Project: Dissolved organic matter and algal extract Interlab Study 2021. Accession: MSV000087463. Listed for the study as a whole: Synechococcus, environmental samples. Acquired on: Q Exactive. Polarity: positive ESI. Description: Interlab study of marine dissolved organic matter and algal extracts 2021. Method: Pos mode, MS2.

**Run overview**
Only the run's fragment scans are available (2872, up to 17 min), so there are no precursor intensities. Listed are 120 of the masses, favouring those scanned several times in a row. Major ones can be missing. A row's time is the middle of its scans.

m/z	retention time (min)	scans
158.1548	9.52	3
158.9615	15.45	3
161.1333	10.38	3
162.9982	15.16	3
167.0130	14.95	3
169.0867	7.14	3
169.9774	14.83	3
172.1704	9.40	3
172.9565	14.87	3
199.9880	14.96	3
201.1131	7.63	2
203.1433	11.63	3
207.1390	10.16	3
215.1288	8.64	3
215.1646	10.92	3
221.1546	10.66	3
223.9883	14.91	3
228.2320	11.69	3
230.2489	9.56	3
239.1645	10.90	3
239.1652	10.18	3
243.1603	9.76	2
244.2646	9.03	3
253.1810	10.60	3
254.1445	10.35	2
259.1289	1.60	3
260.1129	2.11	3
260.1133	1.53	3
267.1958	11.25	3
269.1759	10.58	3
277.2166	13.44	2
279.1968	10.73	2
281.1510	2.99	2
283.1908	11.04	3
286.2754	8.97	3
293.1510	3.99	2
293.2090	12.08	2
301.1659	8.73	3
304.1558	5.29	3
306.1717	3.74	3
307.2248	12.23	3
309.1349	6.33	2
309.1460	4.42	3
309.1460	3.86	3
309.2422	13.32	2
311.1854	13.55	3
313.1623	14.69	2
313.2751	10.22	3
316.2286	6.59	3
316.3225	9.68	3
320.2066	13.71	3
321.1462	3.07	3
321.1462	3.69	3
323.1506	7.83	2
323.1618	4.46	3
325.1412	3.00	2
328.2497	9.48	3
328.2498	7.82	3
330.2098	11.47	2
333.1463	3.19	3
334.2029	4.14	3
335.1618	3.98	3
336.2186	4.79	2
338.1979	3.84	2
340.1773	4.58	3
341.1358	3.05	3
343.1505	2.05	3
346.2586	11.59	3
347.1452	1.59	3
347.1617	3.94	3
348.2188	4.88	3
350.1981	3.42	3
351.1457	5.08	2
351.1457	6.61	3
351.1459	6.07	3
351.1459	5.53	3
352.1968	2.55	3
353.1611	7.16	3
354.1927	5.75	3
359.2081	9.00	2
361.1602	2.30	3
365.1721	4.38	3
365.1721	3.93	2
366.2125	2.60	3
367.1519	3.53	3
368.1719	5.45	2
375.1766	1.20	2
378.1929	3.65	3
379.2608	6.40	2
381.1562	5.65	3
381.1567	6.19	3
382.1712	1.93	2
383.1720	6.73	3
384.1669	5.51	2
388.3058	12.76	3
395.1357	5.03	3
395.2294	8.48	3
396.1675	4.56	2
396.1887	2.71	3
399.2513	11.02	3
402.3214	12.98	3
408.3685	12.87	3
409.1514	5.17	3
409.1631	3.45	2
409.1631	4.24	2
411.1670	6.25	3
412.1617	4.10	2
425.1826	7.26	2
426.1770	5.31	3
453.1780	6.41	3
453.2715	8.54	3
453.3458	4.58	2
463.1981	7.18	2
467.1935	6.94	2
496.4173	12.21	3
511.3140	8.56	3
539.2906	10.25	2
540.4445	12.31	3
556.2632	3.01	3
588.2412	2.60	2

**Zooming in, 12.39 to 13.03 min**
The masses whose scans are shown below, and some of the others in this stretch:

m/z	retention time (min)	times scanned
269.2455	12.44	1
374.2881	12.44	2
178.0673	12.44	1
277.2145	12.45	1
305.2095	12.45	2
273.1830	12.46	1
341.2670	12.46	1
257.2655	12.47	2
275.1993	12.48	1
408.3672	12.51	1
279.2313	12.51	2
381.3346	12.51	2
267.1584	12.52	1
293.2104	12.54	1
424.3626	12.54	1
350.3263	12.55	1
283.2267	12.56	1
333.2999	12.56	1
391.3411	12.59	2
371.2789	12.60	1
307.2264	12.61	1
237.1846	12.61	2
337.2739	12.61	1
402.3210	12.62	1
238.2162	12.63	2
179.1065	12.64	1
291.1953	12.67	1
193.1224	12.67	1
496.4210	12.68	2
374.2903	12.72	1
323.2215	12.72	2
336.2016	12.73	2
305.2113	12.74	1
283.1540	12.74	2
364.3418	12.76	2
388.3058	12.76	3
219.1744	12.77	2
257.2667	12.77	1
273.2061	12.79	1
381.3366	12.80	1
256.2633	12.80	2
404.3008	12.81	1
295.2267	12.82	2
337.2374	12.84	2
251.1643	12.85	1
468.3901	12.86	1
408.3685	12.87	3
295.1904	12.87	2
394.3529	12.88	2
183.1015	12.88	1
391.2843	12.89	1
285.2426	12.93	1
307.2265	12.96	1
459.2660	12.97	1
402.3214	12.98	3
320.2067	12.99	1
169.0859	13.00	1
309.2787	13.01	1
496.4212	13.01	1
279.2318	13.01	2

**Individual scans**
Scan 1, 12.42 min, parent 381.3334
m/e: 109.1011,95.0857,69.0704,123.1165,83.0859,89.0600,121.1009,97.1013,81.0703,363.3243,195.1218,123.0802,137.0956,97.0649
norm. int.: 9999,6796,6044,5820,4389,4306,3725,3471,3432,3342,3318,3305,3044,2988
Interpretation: Mass differences fit H2O to 363.3243. Low-mass fragments fit 89.0600 C4H9O2+, 83.0859 C6H11+, 81.0703 C6H9+, 69.0704 C5H9+. Possible markers: 89.0600 (polyethylene glycol unit).

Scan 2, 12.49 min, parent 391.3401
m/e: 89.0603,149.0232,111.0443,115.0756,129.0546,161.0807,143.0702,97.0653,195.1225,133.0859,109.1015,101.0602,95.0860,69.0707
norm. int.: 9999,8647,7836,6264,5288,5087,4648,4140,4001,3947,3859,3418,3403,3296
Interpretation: Low-mass fragments fit 97.0653 C6H9O+, 95.0860 C7H11+, 89.0603 C4H9O2+, 69.0707 C5H9+. Possible markers: 89.0603 (polyethylene glycol unit).

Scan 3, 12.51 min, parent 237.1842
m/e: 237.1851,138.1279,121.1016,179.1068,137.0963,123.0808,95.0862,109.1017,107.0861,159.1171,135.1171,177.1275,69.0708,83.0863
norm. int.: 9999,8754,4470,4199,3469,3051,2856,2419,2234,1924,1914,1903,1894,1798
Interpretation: Low-mass fragments fit 109.1017 C8H13+, 107.0861 C8H11+, 95.0862 C7H11+, 83.0863 C6H11+, 69.0708 C5H9+.

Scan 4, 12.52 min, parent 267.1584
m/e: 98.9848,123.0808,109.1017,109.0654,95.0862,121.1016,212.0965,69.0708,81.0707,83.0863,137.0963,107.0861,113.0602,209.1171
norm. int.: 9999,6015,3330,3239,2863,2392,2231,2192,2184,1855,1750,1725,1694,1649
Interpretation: Low-mass fragments fit 109.1017 C8H13+, 109.0654 C7H9O+, 107.0861 C8H11+, 95.0862 C7H11+, 83.0863 C6H11+, 81.0707 C6H9+, 69.0708 C5H9+.

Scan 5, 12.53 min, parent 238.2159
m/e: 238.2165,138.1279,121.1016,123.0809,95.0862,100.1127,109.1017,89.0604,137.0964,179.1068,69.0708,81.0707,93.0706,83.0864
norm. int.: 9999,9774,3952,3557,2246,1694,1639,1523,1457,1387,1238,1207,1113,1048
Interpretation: Low-mass fragments fit 109.1017 C8H13+, 100.1127 C6H14N+, 95.0862 C7H11+, 93.0706 C7H9+, 83.0864 C6H11+, 81.0707 C6H9+, 69.0708 C5H9+.

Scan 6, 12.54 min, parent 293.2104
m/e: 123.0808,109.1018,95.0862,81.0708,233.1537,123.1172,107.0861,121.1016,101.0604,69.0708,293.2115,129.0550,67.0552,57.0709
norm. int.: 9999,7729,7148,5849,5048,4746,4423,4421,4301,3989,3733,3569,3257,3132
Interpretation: Best ion formula, uncertain: C18H29O3+.
Fragment ions: 293.2115: C18H29O3+ precursor | 129.0550: C6H9O3+ | 123.1172: C9H15+ | 109.1018: C8H13+ | 107.0861: C8H11+ | 101.0604: C5H9O2+ | 95.0862: C7H11+ | 81.0708: C6H9+ | 69.0708: C5H9+ | 67.0552: C5H7+ | 57.0709: C4H9+

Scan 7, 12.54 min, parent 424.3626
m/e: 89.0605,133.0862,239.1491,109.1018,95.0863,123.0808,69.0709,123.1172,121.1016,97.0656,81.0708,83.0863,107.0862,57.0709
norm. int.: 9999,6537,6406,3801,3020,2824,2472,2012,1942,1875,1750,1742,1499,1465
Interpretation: Low-mass fragments fit 109.1018 C8H13+, 107.0862 C8H11+, 97.0656 C6H9O+, 95.0863 C7H11+, 89.0605 C4H9O2+, 83.0863 C6H11+, 81.0708 C6H9+, 69.0709 C5H9+, 57.0709 C4H9+. Possible markers: 89.0605 (polyethylene glycol unit).

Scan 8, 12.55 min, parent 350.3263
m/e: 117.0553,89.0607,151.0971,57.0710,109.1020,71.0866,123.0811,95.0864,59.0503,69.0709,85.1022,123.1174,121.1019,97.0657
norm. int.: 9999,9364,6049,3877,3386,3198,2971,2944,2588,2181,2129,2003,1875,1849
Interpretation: Low-mass fragments fit 123.1174 C9H15+, 117.0553 C5H9O3+, 109.1020 C8H13+, 97.0657 C6H9O+, 95.0864 C7H11+, 89.0607 C4H9O2+, 85.1022 C6H13+, 71.0866 C5H11+, 69.0709 C5H9+, 59.0503 C3H7O+. Possible markers: 89.0607 (polyethylene glycol unit).

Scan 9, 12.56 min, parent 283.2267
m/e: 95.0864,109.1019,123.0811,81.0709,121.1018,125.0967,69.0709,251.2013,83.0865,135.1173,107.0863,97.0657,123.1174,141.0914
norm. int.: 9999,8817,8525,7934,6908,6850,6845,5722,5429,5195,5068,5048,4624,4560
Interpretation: Composition C17H31O3+; not identified further.
Fragment ions: 141.0914: C8H13O2+ | 135.1173: C10H15+ | 125.0967: C8H13O+ | 123.1174: C9H15+ | 109.1019: C8H13+ | 107.0863: C8H11+ | 97.0657: C6H9O+ | 95.0864: C7H11+ | 83.0865: C6H11+ | 81.0709: C6H9+ | 69.0709: C5H9+

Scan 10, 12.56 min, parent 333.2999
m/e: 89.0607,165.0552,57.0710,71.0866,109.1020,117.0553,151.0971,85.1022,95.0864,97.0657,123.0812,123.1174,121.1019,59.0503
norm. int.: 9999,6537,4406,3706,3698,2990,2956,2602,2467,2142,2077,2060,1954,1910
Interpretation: Low-mass fragments fit 123.1174 C9H15+, 117.0553 C5H9O3+, 109.1020 C8H13+, 97.0657 C6H9O+, 95.0864 C7H11+, 89.0607 C4H9O2+, 85.1022 C6H13+, 71.0866 C5H11+. Possible markers: 89.0607 (polyethylene glycol unit).

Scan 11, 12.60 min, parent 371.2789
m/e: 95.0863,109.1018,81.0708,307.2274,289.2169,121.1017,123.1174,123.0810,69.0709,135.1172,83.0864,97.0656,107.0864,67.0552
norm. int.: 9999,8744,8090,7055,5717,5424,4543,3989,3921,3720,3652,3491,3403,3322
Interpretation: Low-mass fragments fit 123.1174 C9H15+, 109.1018 C8H13+, 107.0864 C8H11+, 97.0656 C6H9O+, 95.0863 C7H11+, 83.0864 C6H11+, 81.0708 C6H9+, 69.0709 C5H9+, 67.0552 C5H7+. Ranked ion formulas (unconfirmed): C19H40NaO5+ 0.08.

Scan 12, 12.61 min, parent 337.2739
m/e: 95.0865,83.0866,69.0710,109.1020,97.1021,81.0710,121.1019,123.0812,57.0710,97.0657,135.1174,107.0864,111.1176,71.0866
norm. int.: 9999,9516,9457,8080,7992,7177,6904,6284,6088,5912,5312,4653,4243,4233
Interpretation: Composition C21H37O3+; not identified further.
Fragment ions: 135.1174: C10H15+ | 111.1176: C8H15+ | 109.1020: C8H13+ | 107.0864: C8H11+ | 97.1021: C7H13+ | 97.0657: C6H9O+ | 95.0865: C7H11+ | 83.0866: C6H11+ | 81.0710: C6H9+ | 71.0866: C5H11+ | 69.0710: C5H9+ | 57.0710: C4H9+

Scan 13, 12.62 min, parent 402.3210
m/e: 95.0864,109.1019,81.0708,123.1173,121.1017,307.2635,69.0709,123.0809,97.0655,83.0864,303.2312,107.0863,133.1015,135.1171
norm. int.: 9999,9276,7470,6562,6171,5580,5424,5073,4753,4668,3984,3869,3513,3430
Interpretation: Low-mass fragments fit 109.1019 C8H13+, 107.0863 C8H11+, 97.0655 C6H9O+, 95.0864 C7H11+, 83.0864 C6H11+, 81.0708 C6H9+, 69.0709 C5H9+. Ranked ion formulas (unconfirmed): C26H44NS+ 0.13.

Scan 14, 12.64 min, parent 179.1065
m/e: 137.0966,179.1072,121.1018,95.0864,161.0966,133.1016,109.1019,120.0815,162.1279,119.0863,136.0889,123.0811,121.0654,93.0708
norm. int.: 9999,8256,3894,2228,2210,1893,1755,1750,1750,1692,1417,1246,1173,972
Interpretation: Mass differences fit H2O to 161.0966, C2H2O to 137.0966, C2H4O2 to 119.0863. Low-mass fragments fit 120.0815 C8H10N+, 119.0863 C9H11+, 109.1019 C8H13+, 95.0864 C7H11+, 93.0708 C7H9+. Possible markers: 120.0815 (phenylalanine immonium).

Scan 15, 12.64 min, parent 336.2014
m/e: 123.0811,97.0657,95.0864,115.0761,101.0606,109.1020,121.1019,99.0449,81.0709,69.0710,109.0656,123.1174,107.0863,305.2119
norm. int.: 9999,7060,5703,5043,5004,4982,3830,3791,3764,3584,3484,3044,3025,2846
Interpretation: Low-mass fragments fit 123.1174 C9H15+, 115.0761 C6H11O2+, 109.1020 C8H13+, 109.0656 C7H9O+, 107.0863 C8H11+, 101.0606 C5H9O2+, 99.0449 C5H7O2+, 97.0657 C6H9O+, 95.0864 C7H11+, 81.0709 C6H9+, 69.0710 C5H9+.

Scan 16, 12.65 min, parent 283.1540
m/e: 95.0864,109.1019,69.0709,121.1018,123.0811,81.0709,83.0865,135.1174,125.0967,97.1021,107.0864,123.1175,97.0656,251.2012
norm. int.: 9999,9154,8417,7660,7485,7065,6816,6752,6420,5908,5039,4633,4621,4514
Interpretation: Ion C15H23O5+, likely [M+H]+ of C15H22O5; structure open.
Fragment ions: 135.1174: C10H15+ | 125.0967: C8H13O+ | 123.1175: C9H15+ | 109.1019: C8H13+ | 107.0864: C8H11+ | 97.1021: C7H13+ | 97.0656: C6H9O+ | 95.0864: C7H11+ | 83.0865: C6H11+ | 81.0709: C6H9+ | 69.0709: C5H9+

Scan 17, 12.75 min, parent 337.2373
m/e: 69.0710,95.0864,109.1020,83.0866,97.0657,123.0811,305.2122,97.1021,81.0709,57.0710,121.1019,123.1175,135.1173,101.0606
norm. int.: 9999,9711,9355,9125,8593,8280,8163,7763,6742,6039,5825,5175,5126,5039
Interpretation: Ion C20H33O4+, likely [M+H]+ of C20H32O4; structure open.
Fragment ions: 135.1173: C10H15+ | 123.1175: C9H15+ | 109.1020: C8H13+ | 101.0606: C5H9O2+ | 97.1021: C7H13+ | 97.0657: C6H9O+ | 95.0864: C7H11+ | 83.0866: C6H11+ | 81.0709: C6H9+ | 69.0710: C5H9+ | 57.0710: C4H9+

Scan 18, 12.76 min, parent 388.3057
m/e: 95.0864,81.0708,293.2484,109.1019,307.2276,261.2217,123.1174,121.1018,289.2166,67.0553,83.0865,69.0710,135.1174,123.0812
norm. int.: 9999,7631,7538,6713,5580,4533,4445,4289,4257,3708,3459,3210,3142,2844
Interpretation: Ion C21H42NO5+, likely [M+NH4]+ of C21H38O5; structure open.
Fragment ions: 135.1174: C10H15+ | 123.1174: C9H15+ | 109.1019: C8H13+ | 95.0864: C7H11+ | 83.0865: C6H11+ | 81.0708: C6H9+ | 69.0710: C5H9+ | 67.0553: C5H7+

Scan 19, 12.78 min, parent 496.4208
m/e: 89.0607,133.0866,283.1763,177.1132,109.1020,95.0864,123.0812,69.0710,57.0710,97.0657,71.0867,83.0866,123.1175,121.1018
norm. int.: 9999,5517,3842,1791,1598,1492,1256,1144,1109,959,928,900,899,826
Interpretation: Best ion formula, uncertain: C26H58NO7+.
Structure candidates for C26H54O7 [M+NH4]+, most likely first: 3,6,9,12,15,18-Hexaoxadotriacontan-1-ol, CCCCCCCCCCCCCCOCCOCCOCCOCCOCCOCCO (0.41) | something else (0.59)
Fragment ions: 123.1175: C9H15+ | 109.1020: C8H13+ | 97.0657: C6H9O+ | 95.0864: C7H11+ | 83.0866: C6H11+ | 71.0867: C5H11+ | 69.0710: C5H9+ | 57.0710: C4H9+

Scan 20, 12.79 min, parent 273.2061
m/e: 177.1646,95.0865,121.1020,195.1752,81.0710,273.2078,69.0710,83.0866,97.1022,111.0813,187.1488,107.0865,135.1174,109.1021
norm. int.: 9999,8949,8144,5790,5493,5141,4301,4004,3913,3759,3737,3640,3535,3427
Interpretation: Ion C15H29O4+, likely [M+H]+ of C15H28O4; structure open.
Structure candidates for C15H28O4 [M+H]+, most likely first: 14-methoxy-14-oxotetradecanoic acid, COC(=O)CCCCCCCCCCCCC(=O)O (0.43) | Pentadecanedioic acid, O=C(O)CCCCCCCCCCCCCC(=O)O (0.06) | something else (0.51)
Fragment ions: 273.2078: C15H29O4+ precursor | 195.1752: C13H23O+ | 177.1646: C13H21+ | 135.1174: C10H15+ | 111.0813: C7H11O+ | 109.1021: C8H13+ | 107.0865: C8H11+ | 97.1022: C7H13+ | 95.0865: C7H11+ | 83.0866: C6H11+ | 81.0710: C6H9+ | 69.0710: C5H9+

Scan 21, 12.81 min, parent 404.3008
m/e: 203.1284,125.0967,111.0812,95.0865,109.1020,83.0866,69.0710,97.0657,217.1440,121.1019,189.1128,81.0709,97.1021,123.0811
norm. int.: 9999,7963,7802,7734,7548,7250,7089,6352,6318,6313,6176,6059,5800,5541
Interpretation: Ion C21H42NO6+, likely [M+NH4]+ of C21H38O6; structure open.
Fragment ions: 125.0967: C8H13O+ | 111.0812: C7H11O+ | 109.1020: C8H13+ | 97.1021: C7H13+ | 97.0657: C6H9O+ | 95.0865: C7H11+ | 83.0866: C6H11+ | 81.0709: C6H9+ | 69.0710: C5H9+

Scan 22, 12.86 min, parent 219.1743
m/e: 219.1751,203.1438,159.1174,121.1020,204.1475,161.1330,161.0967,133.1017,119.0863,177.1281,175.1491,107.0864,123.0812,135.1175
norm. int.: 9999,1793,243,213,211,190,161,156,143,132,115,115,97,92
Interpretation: Composition C15H23O+; not identified further.

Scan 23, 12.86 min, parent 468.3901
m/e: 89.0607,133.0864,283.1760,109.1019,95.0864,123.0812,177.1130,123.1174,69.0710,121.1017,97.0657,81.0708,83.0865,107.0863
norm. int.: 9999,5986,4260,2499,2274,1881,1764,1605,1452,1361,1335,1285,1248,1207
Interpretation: Ion C24H54NO7+, likely [M+NH4]+ of C24H50O7; structure open. A better scan would help confirm this.
Structure candidates for C24H50O7 [M+NH4]+, most likely first: Hexaethylene glycol monododecyl ether, CCCCCCCCCCCCOCCOCCOCCOCCOCCOCCO (0.27) | CCCCCCCCCCC(C)OCCOCCOCCOCCOCCOCCO (in silico) (0.03) | something else (0.70)
Fragment ions: 123.1174: C9H15+ | 109.1019: C8H13+ | 107.0863: C8H11+ | 97.0657: C6H9O+ | 95.0864: C7H11+ | 83.0865: C6H11+ | 81.0708: C6H9+ | 69.0710: C5H9+

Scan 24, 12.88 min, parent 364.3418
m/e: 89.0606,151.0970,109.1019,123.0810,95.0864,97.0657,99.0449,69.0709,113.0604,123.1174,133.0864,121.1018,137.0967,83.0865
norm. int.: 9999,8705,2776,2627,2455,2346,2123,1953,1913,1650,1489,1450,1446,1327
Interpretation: Best ion formula, uncertain: C20H46NO4+.
Structure candidates for C20H42O4 [M+NH4]+, most likely first: 2-[2-(2-tetradecoxyethoxy)ethoxy]ethanol, CCCCCCCCCCCCCCOCCOCCOCCO (0.44) | 2-[2-(2-tetradecan-2-yloxyethoxy)ethoxy]ethanol, CCCCCCCCCCCCC(C)OCCOCCOCCO (0.06) | something else (0.50)
Fragment ions: 151.0970: C6H15O4+ | 137.0967: C9H13O+ | 123.1174: C9H15+ | 113.0604: C6H9O2+ | 109.1019: C8H13+ | 99.0449: C5H7O2+ | 97.0657: C6H9O+ | 95.0864: C7H11+ | 83.0865: C6H11+ | 69.0709: C5H9+

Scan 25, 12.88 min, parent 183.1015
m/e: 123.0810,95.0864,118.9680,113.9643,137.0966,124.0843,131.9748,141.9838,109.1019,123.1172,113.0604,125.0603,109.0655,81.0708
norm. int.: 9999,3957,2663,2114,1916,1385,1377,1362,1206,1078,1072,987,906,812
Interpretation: Ion C10H15O3+, likely [M+H]+ of C10H14O3; structure open.
Fragment ions: 137.0966: C9H13O+ | 125.0603: C7H9O2+ | 113.0604: C6H9O2+ | 109.1019: C8H13+ | 109.0655: C7H9O+ | 95.0864: C7H11+ | 81.0708: C6H9+

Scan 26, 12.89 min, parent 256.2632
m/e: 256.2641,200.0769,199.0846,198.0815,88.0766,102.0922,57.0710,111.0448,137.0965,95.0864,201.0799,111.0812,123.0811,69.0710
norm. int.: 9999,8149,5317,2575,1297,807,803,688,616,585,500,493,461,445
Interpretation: Low-mass fragments fit 102.0922 C5H12NO+, 88.0766 C4H10NO+, 69.0710 C5H9+.

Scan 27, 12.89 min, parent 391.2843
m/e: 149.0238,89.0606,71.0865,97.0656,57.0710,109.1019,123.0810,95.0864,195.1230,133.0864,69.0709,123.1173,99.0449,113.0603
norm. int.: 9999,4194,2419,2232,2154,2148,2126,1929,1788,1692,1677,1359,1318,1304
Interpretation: Best ion formula, uncertain: C22H40NaO4+. Another ion of the same compound would help confirm this.
Fragment ions: 123.1173: C9H15+ | 113.0603: C6H9O2+ | 109.1019: C8H13+ | 99.0449: C5H7O2+ | 97.0656: C6H9O+ | 95.0864: C7H11+ | 71.0865: C5H11+ | 69.0709: C5H9+ | 57.0710: C4H9+

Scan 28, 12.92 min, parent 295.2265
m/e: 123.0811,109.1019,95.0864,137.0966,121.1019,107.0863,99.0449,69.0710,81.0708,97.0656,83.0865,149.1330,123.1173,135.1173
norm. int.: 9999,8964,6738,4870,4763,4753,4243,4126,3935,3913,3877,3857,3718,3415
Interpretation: Composition C18H31O3+; not identified further.
Fragment ions: 149.1330: C11H17+ | 137.0966: C9H13O+ | 135.1173: C10H15+ | 123.1173: C9H15+ | 109.1019: C8H13+ | 107.0863: C8H11+ | 99.0449: C5H7O2+ | 97.0656: C6H9O+ | 95.0864: C7H11+ | 83.0865: C6H11+ | 81.0708: C6H9+ | 69.0710: C5H9+

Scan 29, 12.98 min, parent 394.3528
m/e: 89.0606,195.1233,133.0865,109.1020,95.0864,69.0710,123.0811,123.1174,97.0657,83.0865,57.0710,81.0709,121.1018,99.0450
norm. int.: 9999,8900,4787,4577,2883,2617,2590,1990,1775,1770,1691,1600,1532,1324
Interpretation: Best ion formula, uncertain: C21H48NO5+. A better scan would help confirm this.
Structure candidates for C21H44O5 [M+NH4]+, most likely first: 2-[2-[2-(2-tridecoxyethoxy)ethoxy]ethoxy]ethanol, CCCCCCCCCCCCCOCCOCCOCCOCCO (0.08) | 2-[2-[2-(2-tridecan-7-yloxyethoxy)ethoxy]ethoxy]ethanol, CCCCCCC(CCCCCC)OCCOCCOCCOCCO (0.04) | CCCCCCCCCCCC(C)OCCOCCOCCOCCO (in silico) (0.03) | something else (0.85)
Fragment ions: 123.1174: C9H15+ | 109.1020: C8H13+ | 99.0450: C5H7O2+ | 97.0657: C6H9O+ | 95.0864: C7H11+ | 83.0865: C6H11+ | 81.0709: C6H9+ | 69.0710: C5H9+ | 57.0710: C4H9+

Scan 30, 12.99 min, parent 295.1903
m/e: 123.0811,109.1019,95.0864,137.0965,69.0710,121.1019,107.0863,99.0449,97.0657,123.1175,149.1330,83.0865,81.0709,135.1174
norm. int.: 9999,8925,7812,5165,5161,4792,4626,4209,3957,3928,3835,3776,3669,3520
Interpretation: Ion C17H27O4+, likely [M+H]+ of C17H26O4; structure open.
Fragment ions: 149.1330: C11H17+ | 137.0965: C9H13O+ | 135.1174: C10H15+ | 123.1175: C9H15+ | 109.1019: C8H13+ | 107.0863: C8H11+ | 99.0449: C5H7O2+ | 97.0657: C6H9O+ | 95.0864: C7H11+ | 83.0865: C6H11+ | 81.0709: C6H9+ | 69.0710: C5H9+

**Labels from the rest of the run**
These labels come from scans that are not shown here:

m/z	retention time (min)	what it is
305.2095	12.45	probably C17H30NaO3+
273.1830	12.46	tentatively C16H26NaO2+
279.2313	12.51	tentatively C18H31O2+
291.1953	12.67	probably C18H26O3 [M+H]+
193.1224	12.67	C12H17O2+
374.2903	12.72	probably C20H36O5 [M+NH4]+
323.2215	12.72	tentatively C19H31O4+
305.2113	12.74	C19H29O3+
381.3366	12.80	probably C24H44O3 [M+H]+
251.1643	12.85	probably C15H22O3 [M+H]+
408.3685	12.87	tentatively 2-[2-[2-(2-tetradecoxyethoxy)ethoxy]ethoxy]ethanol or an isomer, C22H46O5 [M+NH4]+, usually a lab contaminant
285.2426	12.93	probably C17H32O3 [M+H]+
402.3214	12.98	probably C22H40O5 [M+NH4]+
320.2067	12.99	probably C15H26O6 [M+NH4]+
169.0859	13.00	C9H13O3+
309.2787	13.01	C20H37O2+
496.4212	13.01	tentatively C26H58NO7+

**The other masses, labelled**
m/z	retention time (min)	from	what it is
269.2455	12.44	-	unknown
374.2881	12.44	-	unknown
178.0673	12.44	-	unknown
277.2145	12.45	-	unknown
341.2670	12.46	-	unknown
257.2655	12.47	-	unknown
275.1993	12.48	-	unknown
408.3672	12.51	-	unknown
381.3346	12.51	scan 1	unknown
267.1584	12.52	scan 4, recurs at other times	unknown (perhaps background, or a peak's tail)
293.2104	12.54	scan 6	tentatively C18H29O3+
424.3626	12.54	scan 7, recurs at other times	unknown (perhaps background, or a peak's tail)
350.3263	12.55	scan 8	unknown
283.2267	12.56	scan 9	C17H31O3+
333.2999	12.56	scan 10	unknown
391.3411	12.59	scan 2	unknown
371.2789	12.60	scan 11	unknown
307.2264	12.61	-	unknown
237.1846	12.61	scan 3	unknown
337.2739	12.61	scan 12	C21H37O3+
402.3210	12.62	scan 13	unknown
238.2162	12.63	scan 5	unknown
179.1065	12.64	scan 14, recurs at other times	unknown (perhaps background, or a peak's tail)
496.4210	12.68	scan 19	tentatively C26H58NO7+
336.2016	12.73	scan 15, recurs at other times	unknown (perhaps background, or a peak's tail)
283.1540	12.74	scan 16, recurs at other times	probably C15H22O5 [M+H]+ (perhaps background, or a peak's tail)
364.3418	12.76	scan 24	tentatively C20H46NO4+
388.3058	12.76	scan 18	probably C21H38O5 [M+NH4]+
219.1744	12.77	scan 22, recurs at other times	probably C15H23O+ (perhaps background, or a peak's tail)
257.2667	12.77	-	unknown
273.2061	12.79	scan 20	probably C15H28O4 [M+H]+
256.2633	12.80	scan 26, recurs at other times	unknown (perhaps background, or a peak's tail)
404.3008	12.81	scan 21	probably C21H38O6 [M+NH4]+
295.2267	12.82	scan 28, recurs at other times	C18H31O3+ (perhaps background, or a peak's tail)
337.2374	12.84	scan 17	probably C20H32O4 [M+H]+
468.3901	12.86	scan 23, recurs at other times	probably C24H50O7 [M+NH4]+ (perhaps background, or a peak's tail)
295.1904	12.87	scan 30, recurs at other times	probably C17H26O4 [M+H]+ (perhaps background, or a peak's tail)
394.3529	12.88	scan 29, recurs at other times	tentatively C21H48NO5+ (perhaps background, or a peak's tail)
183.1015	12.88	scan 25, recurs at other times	probably C10H14O3 [M+H]+ (perhaps background, or a peak's tail)
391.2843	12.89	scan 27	tentatively C22H40NaO4+
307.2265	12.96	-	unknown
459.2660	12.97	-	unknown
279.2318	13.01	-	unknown